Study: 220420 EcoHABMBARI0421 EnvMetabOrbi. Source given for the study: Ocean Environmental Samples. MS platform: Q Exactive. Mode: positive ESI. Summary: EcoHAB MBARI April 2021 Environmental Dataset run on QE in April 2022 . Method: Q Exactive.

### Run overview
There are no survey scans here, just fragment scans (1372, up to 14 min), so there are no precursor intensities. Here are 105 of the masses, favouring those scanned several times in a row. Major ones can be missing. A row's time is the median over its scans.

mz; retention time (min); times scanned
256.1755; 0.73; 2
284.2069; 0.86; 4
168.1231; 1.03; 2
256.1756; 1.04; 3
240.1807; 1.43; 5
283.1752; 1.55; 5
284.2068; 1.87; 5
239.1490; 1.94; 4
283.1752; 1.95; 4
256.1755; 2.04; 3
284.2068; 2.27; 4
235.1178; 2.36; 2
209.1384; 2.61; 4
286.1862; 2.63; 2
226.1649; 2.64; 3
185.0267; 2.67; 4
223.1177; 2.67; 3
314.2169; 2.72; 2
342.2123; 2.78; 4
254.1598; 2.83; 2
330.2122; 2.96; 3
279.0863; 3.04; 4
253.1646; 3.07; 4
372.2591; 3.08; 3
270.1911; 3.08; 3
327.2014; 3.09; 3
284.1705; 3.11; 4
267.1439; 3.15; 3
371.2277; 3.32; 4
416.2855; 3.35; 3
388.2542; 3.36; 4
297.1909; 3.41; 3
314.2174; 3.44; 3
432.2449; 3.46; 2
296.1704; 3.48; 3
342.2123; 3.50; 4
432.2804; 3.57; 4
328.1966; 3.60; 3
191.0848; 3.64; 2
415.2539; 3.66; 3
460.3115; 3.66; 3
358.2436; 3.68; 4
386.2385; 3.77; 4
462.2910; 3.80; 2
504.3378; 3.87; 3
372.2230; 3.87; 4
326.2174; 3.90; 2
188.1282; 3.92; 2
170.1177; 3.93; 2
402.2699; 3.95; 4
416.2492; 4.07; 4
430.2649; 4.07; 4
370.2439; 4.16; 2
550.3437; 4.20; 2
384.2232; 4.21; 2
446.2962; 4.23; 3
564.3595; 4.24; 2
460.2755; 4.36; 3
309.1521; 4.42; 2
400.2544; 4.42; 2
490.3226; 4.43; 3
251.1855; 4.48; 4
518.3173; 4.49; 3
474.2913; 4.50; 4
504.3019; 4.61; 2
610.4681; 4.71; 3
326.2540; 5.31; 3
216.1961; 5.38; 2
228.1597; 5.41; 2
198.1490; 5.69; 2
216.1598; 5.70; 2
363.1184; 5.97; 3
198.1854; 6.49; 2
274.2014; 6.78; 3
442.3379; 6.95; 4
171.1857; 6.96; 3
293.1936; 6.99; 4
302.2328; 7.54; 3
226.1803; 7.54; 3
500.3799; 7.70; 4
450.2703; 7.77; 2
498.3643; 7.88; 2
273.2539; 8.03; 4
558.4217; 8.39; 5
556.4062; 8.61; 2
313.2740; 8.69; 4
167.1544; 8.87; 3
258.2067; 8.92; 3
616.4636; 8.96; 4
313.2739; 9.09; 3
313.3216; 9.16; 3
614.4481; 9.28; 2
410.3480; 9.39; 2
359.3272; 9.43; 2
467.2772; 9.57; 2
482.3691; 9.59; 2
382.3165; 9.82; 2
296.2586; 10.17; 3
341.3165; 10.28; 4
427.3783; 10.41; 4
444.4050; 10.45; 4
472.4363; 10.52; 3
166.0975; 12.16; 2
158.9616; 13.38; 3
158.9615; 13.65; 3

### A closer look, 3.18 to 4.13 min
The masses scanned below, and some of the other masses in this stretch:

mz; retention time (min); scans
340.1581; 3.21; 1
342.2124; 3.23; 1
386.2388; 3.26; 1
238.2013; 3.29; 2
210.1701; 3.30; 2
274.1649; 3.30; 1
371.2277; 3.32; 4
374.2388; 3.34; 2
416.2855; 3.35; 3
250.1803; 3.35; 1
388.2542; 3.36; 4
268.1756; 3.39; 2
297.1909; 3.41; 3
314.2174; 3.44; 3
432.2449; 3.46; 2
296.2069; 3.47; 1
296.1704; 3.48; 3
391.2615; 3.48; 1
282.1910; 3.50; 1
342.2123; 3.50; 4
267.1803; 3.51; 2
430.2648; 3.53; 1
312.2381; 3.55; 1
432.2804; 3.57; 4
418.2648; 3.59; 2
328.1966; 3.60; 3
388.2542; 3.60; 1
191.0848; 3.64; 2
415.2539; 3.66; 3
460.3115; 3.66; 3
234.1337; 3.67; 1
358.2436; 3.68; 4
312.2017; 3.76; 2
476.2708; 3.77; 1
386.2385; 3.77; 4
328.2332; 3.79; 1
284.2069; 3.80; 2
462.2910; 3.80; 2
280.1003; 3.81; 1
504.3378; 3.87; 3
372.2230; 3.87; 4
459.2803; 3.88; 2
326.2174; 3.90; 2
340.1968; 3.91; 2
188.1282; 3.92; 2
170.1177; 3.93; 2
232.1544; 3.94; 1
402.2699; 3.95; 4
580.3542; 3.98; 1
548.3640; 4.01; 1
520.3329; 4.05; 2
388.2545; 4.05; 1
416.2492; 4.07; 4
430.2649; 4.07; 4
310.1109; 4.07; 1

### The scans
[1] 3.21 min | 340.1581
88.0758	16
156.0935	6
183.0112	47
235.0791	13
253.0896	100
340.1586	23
Ion formula probably C17H26NO4S+.
Peak formulas, by exact mass: 88.0758 C4H10NO+; 183.0112 C8H7O3S+ (loss of C9H19NO); 235.0791 C13H15O2S+ (loss of C4H11NO2); 253.0896 C13H17O3S+ (loss of C4H9NO); 340.1586 C17H26NO4S+ (precursor)

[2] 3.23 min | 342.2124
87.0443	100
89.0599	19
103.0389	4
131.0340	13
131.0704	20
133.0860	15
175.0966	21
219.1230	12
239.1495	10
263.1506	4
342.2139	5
Ion C14H32NO8+, likely [M+NH4]+ of C14H28O8; structure open.
Chance of each structure for C14H28O8 [M+NH4]+: formylmethyl hexaethylene glycol, O=CCOCCOCCOCCOCCOCCOCCO: 0.20; O=C(O)CCCOCCOCCOCCOCCOCCO (in silico): 0.04; 1,4,7,10,13,16-hexaoxacycloicosane-18,19-diol, OC1COCCOCCOCCOCCOCCOCC1O: 0.04; other: 0.72
Peak formulas, by exact mass: 87.0443 C4H7O2+; 89.0599 C4H9O2+; 103.0389 C4H7O3+; 131.0340 C5H7O4+; 131.0704 C6H11O3+; 133.0860 C6H13O3+; 175.0966 C8H15O4+; 239.1495 C10H23O6+ (loss of C4H9NO2); 342.2139 C14H32NO8+ (precursor)

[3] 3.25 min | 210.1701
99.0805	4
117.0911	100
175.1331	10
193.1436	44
Ion C9H24NO4+, likely [M+NH4]+ of C9H20O4; structure open. Likely class: Organooxygen compounds.
Chance of each structure for C9H20O4 [M+NH4]+: 1-[2-(2-hydroxypropoxy)propoxy]propan-2-ol, CC(O)COCC(C)OCC(C)O: 0.12; 3-[3-(3-hydroxypropoxy)propoxy]propan-1-ol, OCCCOCCCOCCCO: 0.08; other: 0.80
Peak formulas, by exact mass: 99.0805 C6H11O+; 117.0911 C6H13O2+; 175.1331 C9H19O3+ (loss of H2O + NH3); 193.1436 C9H21O4+ (loss of NH3)

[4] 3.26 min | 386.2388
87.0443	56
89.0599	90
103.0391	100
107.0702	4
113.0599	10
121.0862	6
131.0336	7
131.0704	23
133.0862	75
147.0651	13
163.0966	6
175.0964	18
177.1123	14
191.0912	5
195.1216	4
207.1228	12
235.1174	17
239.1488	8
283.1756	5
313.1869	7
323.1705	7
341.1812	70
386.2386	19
Ion C16H36NO9+, likely [M+NH4]+ of C16H32O9; structure open.
Chance of each structure for C16H32O9 [M+NH4]+: CCOC(=O)COCCOCCOCCOCCOCCOCCO: 0.14; other: 0.86
Peak formulas, by exact mass: 87.0443 C4H7O2+; 89.0599 C4H9O2+; 103.0391 C4H7O3+; 107.0702 C4H11O3+; 113.0599 C6H9O2+; 121.0862 C5H13O3+; 131.0336 C5H7O4+; 131.0704 C6H11O3+; 133.0862 C6H13O3+; 147.0651 C6H11O4+; 163.0966 C7H15O4+; 175.0964 C8H15O4+; 177.1123 C8H17O4+; 191.0912 C8H15O5+; 207.1228 C9H19O5+ (loss of C7H17NO4); 239.1488 C10H23O6+ (loss of C6H13NO3); 283.1756 C12H27O7+ (loss of C4H9NO2); 313.1869 C13H29O8+ (loss of C3H7NO); 323.1705 C14H27O8+; 341.1812 C14H29O9+ (loss of C2H7N); 386.2386 C16H36NO9+ (precursor)

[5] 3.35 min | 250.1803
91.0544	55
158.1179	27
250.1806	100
Ion C15H24NO2+, likely [M]+ of C15H24NO2; structure open.
Chance of each structure: C[N+](C)(CCCCCC(=O)O)Cc1ccccc1 as [M]+ (in silico): 0.21; 8-(benzylamino)octanoic acid, O=C(O)CCCCCCCNCc1ccccc1 as [M+H]+: 0.03; other: 0.76
Peak formulas, by exact mass: 91.0544 C7H7+ (loss of C8H17NO2); 158.1179 C8H16NO2+ (loss of C7H8); 250.1806 C15H24NO2+ (precursor)

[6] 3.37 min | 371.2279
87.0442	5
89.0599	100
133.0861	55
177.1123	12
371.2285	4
Octaethylene glycol, OCCOCCOCCOCCOCCOCCOCCOCCO; C16H34O9, [M+H]+. No standard was run. Likely class: Organooxygen compounds.
Chance of each structure for C16H34O9 [M+H]+: Octaethylene glycol, OCCOCCOCCOCCOCCOCCOCCOCCO: 0.92; other: 0.08
Peak formulas, by exact mass: 87.0442 C4H7O2+; 89.0599 C4H9O2+ from *CCOCCO; 133.0861 C6H13O3+ from *CCOCCOCCO; 177.1123 C8H17O4+ from *CCOCCOCCOCCO; 371.2285 C16H35O9+ (precursor)

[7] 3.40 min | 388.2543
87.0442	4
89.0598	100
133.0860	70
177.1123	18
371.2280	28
Appears at about the same time as scan 6, and together they fit one molecule, C16H34O9, as [M+H]+ there and [M+NH4]+ here. Octaethylene glycol, OCCOCCOCCOCCOCCOCCOCCOCCO; C16H34O9, [M+NH4]+. No standard was run. Likely class: Organooxygen compounds.
Chance of each structure for C16H34O9 [M+NH4]+: Octaethylene glycol, OCCOCCOCCOCCOCCOCCOCCOCCO: 0.91; other: 0.09
Peak formulas, by exact mass: 87.0442 C4H7O2+; 89.0598 C4H9O2+ from *CCOCCO; 133.0860 C6H13O3+ from *CCOCCOCCO; 177.1123 C8H17O4+ from *CCOCCOCCOCCO; 371.2280 C16H35O9+ (loss of NH3)

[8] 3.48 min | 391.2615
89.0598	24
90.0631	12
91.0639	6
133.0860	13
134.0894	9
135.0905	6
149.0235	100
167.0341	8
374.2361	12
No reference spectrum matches. Tentative formulas, best first: C19H39N2O4S+ 0.58. If right, neutral C19H38N2O4S, [M+H]+. If C19H39N2O4S+: fragments: 374.2361 C19H36NO4S+, 167.0341 C8H7O4+, 149.0235 C8H5O3+. Losses from the precursor: NH3 to 374.2361.

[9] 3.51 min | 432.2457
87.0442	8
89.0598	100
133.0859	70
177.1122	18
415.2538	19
Ion formula probably C17H38NO11+.
Chance of each structure for C17H34O11 [M+NH4]+: O=C(O)OCCOCCOCCOCCOCCOCCOCCOCCO: 0.49; other: 0.51
Peak formulas, by exact mass: 87.0442 C4H7O2+; 89.0598 C4H9O2+; 133.0859 C6H13O3+; 177.1122 C8H17O4+

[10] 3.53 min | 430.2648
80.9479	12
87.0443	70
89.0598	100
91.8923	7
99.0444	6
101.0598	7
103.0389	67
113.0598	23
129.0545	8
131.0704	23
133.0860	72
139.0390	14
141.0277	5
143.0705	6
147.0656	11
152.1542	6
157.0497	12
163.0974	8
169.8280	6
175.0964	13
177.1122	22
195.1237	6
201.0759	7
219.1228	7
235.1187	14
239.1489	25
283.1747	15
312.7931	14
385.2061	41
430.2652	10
Ion C18H40NO10+, likely [M+NH4]+ of C18H36O10; structure open.
Chance of each structure for C18H36O10 [M+NH4]+: CCOC(=O)COCCOCCOCCOCCOCCOCCOCCO: 0.11; COC(=O)CCOCCOCCOCCOCCOCCOCCOCCO: 0.06; other: 0.83
Peak formulas, by exact mass: 87.0443 C4H7O2+; 89.0598 C4H9O2+; 99.0444 C5H7O2+; 101.0598 C5H9O2+; 103.0389 C4H7O3+; 113.0598 C6H9O2+; 129.0545 C6H9O3+; 131.0704 C6H11O3+; 133.0860 C6H13O3+; 139.0390 C7H7O3+; 143.0705 C7H11O3+; 147.0656 C6H11O4+; 157.0497 C7H9O4+; 163.0974 C7H15O4+; 175.0964 C8H15O4+; 177.1122 C8H17O4+; 195.1237 C8H19O5+; 201.0759 C9H13O5+; 219.1228 C10H19O5+; 235.1187 C10H19O6+; 239.1489 C10H23O6+ (loss of C8H17NO4); 283.1747 C12H27O7+ (loss of C6H13NO3); 385.2061 C16H33O10+ (loss of C2H7N); 430.2652 C18H40NO10+ (precursor)

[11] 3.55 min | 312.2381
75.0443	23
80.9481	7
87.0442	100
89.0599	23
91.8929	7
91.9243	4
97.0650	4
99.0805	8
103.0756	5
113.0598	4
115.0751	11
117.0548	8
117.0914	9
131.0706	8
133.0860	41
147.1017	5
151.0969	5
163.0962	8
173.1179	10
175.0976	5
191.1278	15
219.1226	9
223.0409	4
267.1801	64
Ion formula probably C14H34NO6+. The call may need more than this one scan.
Peak formulas, by exact mass: 75.0443 C3H7O2+; 87.0442 C4H7O2+; 89.0599 C4H9O2+; 97.0650 C6H9O+; 99.0805 C6H11O+; 103.0756 C5H11O2+; 113.0598 C6H9O2+; 115.0751 C6H11O2+; 117.0548 C5H9O3+; 117.0914 C6H13O2+; 131.0706 C6H11O3+; 133.0860 C6H13O3+; 147.1017 C7H15O3+; 151.0969 C6H15O4+ (loss of C8H19NO2); 163.0962 C7H15O4+; 267.1801 C12H27O6+ (loss of C2H7N)

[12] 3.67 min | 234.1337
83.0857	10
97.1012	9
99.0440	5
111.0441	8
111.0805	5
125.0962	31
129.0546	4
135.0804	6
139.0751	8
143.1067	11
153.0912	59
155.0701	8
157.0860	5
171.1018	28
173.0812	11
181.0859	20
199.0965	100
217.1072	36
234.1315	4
Ion formula C10H20NO5+; adduct and structure open.
Peak formulas, by exact mass: 83.0857 C6H11+ (loss of C4H9NO5); 97.1012 C7H13+ (loss of C3H7NO5); 99.0440 C5H7O2+ (loss of C5H13NO3); 111.0441 C6H7O2+; 111.0805 C7H11O+ (loss of C3H9NO4); 125.0962 C8H13O+ (loss of C2H7NO4); 129.0546 C6H9O3+ (loss of C4H11NO2); 135.0804 C9H11O+; 139.0751 C8H11O2+; 143.1067 C8H15O2+ (loss of C2H5NO3); 153.0912 C9H13O2+; 155.0701 C8H11O3+; 157.0860 C8H13O3+ (loss of C2H7NO2); 171.1018 C9H15O3+ (loss of CH5NO2); 173.0812 C8H13O4+ (loss of C2H7NO); 181.0859 C10H13O3+ (loss of 2 H2O + NH3); 199.0965 C10H15O4+ (loss of H2O + NH3); 217.1072 C10H17O5+ (loss of NH3); 234.1315 C10H20NO5+ (precursor)

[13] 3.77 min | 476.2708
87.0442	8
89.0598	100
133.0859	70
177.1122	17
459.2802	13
Ion C19H42NO12+, likely [M+NH4]+ of C19H38O12; structure open.
Chance of each structure for C19H38O12 [M+NH4]+: OCCOCCOCCOCCOCCOCCOCCOC1OCC(O)C(O)C1O (in silico): 0.14; OCCOCCOCCOCCOCCOCCOCCOC1OC(CO)C(O)C1O (in silico): 0.03; other: 0.83
Peak formulas, by exact mass: 87.0442 C4H7O2+; 89.0598 C4H9O2+; 133.0859 C6H13O3+; 177.1122 C8H17O4+

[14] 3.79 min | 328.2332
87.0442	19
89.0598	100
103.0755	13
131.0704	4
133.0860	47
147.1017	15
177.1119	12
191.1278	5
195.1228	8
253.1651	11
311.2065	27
Ion C14H34NO7+, likely [M+NH4]+ of C14H30O7; structure open. Likely class: Organooxygen compounds.
Chance of each structure for C14H30O7 [M+NH4]+: OCCCOCCOCCOCCOCCOCCCO: 0.10; OCCCOCCCOCCOCCOCCOCCO (in silico): 0.05; CC(O)COC(C)COCCOCCOCCOCCO (in silico): 0.04; other: 0.81
Peak formulas, by exact mass: 87.0442 C4H7O2+; 89.0598 C4H9O2+; 103.0755 C5H11O2+; 131.0704 C6H11O3+; 133.0860 C6H13O3+; 147.1017 C7H15O3+; 177.1119 C8H17O4+; 195.1228 C8H19O5+ (loss of C6H15NO2); 253.1651 C11H25O6+ (loss of C3H9NO); 311.2065 C14H31O7+ (loss of NH3)

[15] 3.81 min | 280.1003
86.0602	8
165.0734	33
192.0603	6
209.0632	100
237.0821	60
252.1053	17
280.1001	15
Ion formula probably C14H18NO3S+.
Peak formulas, by exact mass: 86.0602 C4H8NO+ (loss of C10H10O2S); 165.0734 C10H13S+ (loss of C4H5NO3); 209.0632 C11H13O2S+ (loss of C3H5NO); 237.0821 C12H15NO2S+•; 252.1053 C13H18NO2S+ (loss of CO); 280.1001 C14H18NO3S+ (precursor)

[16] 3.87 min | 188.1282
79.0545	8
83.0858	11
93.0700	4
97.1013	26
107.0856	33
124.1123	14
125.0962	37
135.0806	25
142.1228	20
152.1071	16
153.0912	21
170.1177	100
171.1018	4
Tentatively 9-amino-9-oxononanoic acid, NC(=O)CCCCCCCC(=O)O (C9H17NO3, [M+H]+). Likely class: Fatty Acyls.
Chance of each structure for C9H17NO3 [M+H]+: 9-amino-9-oxononanoic acid, NC(=O)CCCCCCCC(=O)O: 0.53; 8-amino-7-oxononanoic acid, CC(N)C(=O)CCCCCC(=O)O: 0.07; 8-amino-2-methyl-8-oxooctanoic acid, CC(CCCCCC(N)=O)C(=O)O: 0.05; other: 0.35
Peak formulas, by exact mass: 79.0545 C6H7+; 83.0858 C6H11+ (loss of C3H7NO3); 93.0700 C7H9+; 97.1013 C7H13+ (loss of C2H5NO3); 107.0856 C8H11+; 124.1123 C8H14N+ (loss of CH2O2 + H2O); 125.0962 C8H13O+ (loss of CH5NO2); 135.0806 C9H11O+ (loss of 2 H2O + NH3); 142.1228 C8H16NO+ (loss of CH2O2); 152.1071 C9H14NO+ (loss of 2 H2O); 153.0912 C9H13O2+ (loss of H2O + NH3); 170.1177 C9H16NO2+ (loss of H2O); 171.1018 C9H15O3+ (loss of NH3)

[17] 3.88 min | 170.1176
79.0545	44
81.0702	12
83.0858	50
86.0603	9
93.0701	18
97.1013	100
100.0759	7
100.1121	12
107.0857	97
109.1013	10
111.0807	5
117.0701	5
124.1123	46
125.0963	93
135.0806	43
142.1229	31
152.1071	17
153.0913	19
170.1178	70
Elutes with scan 16, and the two masses fit one molecule, C9H17NO3, as [M+H]+ there and [M+H-H2O]+ here. The ion is then C9H16NO2+.
Peak formulas, by exact mass: 79.0545 C6H7+ (loss of C3H9NO2); 81.0702 C6H9+ (loss of C3H7NO2); 83.0858 C6H11+ (loss of C3H5NO2); 86.0603 C4H8NO+ (loss of C5H8O); 93.0701 C7H9+ (loss of C2H7NO2); 97.1013 C7H13+ (loss of C2H3NO2); 100.0759 C5H10NO+ (loss of C4H6O); 100.1121 C6H14N+ (loss of C3H2O2); 107.0857 C8H11+ (loss of CH5NO2); 109.1013 C8H13+ (loss of CH3NO2); 111.0807 C7H11O+ (loss of C2H5NO); 117.0701 C9H9+ (loss of 2 H2O + NH3); 124.1123 C8H14N+ (loss of CH2O2); 125.0963 C8H13O+ (loss of CH3NO); 135.0806 C9H11O+ (loss of H2O + NH3); 142.1229 C8H16NO+ (loss of CO); 152.1071 C9H14NO+ (loss of H2O); 153.0913 C9H13O2+ (loss of NH3); 170.1178 C9H16NO2+ (precursor)

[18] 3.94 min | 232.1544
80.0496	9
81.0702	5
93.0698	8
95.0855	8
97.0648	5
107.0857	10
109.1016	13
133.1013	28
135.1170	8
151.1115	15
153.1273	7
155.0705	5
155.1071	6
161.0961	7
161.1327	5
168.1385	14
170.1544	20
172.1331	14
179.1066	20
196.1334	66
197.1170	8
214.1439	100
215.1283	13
Ion formula C11H22NO4+; adduct and structure open.
Peak formulas, by exact mass: 81.0702 C6H9+ (loss of C5H13NO4); 93.0698 C7H9+; 95.0855 C7H11+ (loss of C4H11NO4); 97.0648 C6H9O+ (loss of C5H13NO3); 107.0857 C8H11+; 109.1016 C8H13+ (loss of C3H9NO4); 133.1013 C10H13+; 135.1170 C10H15+; 151.1115 C10H15O+; 153.1273 C10H17O+ (loss of CH5NO3); 155.0705 C8H11O3+; 155.1071 C9H15O2+ (loss of C2H7NO2); 161.0961 C11H13O+; 168.1385 C10H18NO+ (loss of CH2O2 + H2O); 170.1544 C10H20NO+ (loss of CH2O3); 172.1331 C9H18NO2+ (loss of C2H4O2); 179.1066 C11H15O2+ (loss of 2 H2O + NH3); 196.1334 C11H18NO2+ (loss of 2 H2O); 197.1170 C11H17O3+ (loss of H2O + NH3); 214.1439 C11H20NO3+ (loss of H2O); 215.1283 C11H19O4+ (loss of NH3)

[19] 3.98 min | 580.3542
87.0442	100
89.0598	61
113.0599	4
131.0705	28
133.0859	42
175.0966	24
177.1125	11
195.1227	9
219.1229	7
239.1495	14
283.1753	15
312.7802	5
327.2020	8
Ion formula probably C24H54NO14+. Likely class: Organooxygen compounds.
Chance of each structure for C24H50O14 [M+NH4]+: OCCOCCOCCOCCOCCOCCOCCOCCOCCOCCOCCOCCOO: 0.20; OCCOCCOCCOCCOCCOCCOOCCOCCOCCOCCOCCOCCO: 0.04; other: 0.76
Peak formulas, by exact mass: 87.0442 C4H7O2+; 89.0598 C4H9O2+; 113.0599 C6H9O2+; 131.0705 C6H11O3+; 133.0859 C6H13O3+; 175.0966 C8H15O4+; 177.1125 C8H17O4+; 195.1227 C8H19O5+; 219.1229 C10H19O5+; 239.1495 C10H23O6+; 283.1753 C12H27O7+; 327.2020 C14H31O8+

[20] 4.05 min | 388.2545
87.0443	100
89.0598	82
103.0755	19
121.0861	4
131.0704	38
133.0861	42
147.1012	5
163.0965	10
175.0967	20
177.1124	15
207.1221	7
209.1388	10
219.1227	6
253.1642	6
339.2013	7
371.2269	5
[M+NH4]+ of C16H34O9; a weak lead is COC(COCCOCCOCCOCCOCCOCCO)OC or something close to it. Likely class: Organooxygen compounds.
Peak formulas, by exact mass: 87.0443 C4H7O2+; 89.0598 C4H9O2+; 103.0755 C5H11O2+; 121.0861 C5H13O3+; 131.0704 C6H11O3+; 133.0861 C6H13O3+; 147.1012 C7H15O3+; 163.0965 C7H15O4+; 175.0967 C8H15O4+; 177.1124 C8H17O4+; 207.1221 C9H19O5+; 209.1388 C9H21O5+ (loss of C7H17NO4); 253.1642 C11H25O6+ (loss of C5H13NO3); 339.2013 C15H31O8+; 371.2269 C16H35O9+ (loss of NH3)

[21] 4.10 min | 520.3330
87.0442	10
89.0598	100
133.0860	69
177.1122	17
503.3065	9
Putatively undecaethylene glycol (C22H46O12, [M+NH4]+): O(CCOCCOCCOCCO)CCOCCOCCOCCOCCOCCOCCO. Compound class: Organooxygen compounds.
Peak formulas, by exact mass: 87.0442 C4H7O2+; 89.0598 C4H9O2+ from *CCOCCO; 133.0860 C6H13O3+ from *CCOCCOCCO; 177.1122 C8H17O4+ from *CCOCCOCCOCCO; 503.3065 C22H47O12+ (loss of NH3)

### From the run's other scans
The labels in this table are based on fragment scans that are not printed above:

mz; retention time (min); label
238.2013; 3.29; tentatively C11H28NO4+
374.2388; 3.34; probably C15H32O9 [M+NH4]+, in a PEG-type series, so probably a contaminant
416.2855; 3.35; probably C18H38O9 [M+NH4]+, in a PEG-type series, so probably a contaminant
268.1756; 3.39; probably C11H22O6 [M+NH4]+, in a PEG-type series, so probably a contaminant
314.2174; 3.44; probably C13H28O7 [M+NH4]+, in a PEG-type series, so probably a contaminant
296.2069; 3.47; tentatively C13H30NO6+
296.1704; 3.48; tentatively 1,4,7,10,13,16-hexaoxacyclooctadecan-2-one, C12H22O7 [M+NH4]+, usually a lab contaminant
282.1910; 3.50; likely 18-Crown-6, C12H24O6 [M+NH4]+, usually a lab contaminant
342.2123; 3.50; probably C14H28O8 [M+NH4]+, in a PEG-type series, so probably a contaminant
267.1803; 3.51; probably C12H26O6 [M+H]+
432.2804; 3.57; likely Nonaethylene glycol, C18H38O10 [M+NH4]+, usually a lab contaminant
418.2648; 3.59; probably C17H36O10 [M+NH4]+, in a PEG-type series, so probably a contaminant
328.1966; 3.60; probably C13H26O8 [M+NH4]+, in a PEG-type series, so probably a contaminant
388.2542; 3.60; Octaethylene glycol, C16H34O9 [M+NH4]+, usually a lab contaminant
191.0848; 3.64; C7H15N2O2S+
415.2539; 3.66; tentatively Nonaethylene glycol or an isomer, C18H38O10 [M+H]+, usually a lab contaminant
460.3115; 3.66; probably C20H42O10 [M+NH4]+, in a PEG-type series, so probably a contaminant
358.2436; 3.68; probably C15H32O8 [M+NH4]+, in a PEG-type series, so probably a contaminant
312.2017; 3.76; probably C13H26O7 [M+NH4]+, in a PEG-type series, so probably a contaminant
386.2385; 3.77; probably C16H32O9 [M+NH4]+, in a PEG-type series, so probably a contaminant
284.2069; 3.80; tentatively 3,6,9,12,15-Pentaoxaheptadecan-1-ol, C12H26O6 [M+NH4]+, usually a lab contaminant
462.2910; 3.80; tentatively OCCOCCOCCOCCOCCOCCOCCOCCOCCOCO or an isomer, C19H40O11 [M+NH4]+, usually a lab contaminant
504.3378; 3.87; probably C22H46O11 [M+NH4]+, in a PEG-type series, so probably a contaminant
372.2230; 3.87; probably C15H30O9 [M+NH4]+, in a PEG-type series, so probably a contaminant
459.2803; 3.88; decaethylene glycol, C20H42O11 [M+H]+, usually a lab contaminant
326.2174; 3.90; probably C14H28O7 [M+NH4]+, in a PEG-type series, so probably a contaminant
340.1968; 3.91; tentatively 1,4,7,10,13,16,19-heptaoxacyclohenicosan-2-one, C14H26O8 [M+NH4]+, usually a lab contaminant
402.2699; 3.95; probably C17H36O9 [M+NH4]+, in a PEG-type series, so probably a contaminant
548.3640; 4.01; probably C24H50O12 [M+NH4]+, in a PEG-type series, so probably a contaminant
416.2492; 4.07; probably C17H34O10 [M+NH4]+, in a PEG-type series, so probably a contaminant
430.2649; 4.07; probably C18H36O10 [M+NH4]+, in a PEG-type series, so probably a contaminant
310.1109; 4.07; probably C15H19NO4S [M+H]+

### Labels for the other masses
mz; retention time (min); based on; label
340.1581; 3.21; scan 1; tentatively C17H26NO4S+
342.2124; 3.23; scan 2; probably C14H28O8 [M+NH4]+, in a PEG-type series, so probably a contaminant
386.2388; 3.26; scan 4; probably C16H32O9 [M+NH4]+, in a PEG-type series, so probably a contaminant
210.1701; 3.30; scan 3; probably C9H20O4 [M+NH4]+
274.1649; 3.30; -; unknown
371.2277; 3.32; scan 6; Octaethylene glycol, C16H34O9 [M+H]+, usually a lab contaminant
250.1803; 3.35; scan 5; probably C15H24NO2 [M]+
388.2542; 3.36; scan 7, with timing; probably [M+NH4]+ of the molecule that gives 371.2277 (Octaethylene glycol), usually a lab contaminant
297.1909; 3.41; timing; probably [M+H]+ of the molecule that gives 314.2174 (C13H28O7), in a PEG-type series, so probably a contaminant
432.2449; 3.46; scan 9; tentatively C17H38NO11+
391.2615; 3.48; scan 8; unknown
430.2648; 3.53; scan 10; probably C18H36O10 [M+NH4]+, in a PEG-type series, so probably a contaminant
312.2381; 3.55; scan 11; tentatively C14H34NO6+
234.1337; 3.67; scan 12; C10H20NO5+
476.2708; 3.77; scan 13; probably C19H38O12 [M+NH4]+
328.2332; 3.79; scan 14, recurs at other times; probably C14H30O7 [M+NH4]+ (perhaps background, or a peak's tail)
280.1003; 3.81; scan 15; tentatively C14H18NO3S+
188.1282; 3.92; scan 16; tentatively 9-amino-9-oxononanoic acid, C9H17NO3 [M+H]+
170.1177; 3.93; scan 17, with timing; probably [M+H-H2O]+ of the molecule that gives 188.1282 (tentatively 9-amino-9-oxononanoic acid)
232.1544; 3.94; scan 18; C11H22NO4+
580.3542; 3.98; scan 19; tentatively C24H54NO14+
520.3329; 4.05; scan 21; putatively undecaethylene glycol, C22H46O12 [M+NH4]+, usually a lab contaminant
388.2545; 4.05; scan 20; tentatively COC(COCCOCCOCCOCCOCCOCCO)OC or an isomer, C16H34O9 [M+NH4]+, usually a lab contaminant

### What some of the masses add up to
- At 3.32 min, 2 masses probably come from one molecule, Octaethylene glycol (C16H34O9), usually a lab contaminant: 371.2277 [M+H]+ and 388.2542 [M+NH4]+.
- At 3.44 min, 2 masses probably come from one molecule, C13H28O7, in a PEG-type series, so probably a contaminant: 314.2174 [M+NH4]+ and 297.1909 [M+H]+.
- At 3.92 min, 2 masses probably come from one molecule, tentatively 9-amino-9-oxononanoic acid (C9H17NO3): 188.1282 [M+H]+ and 170.1177 [M+H-H2O]+.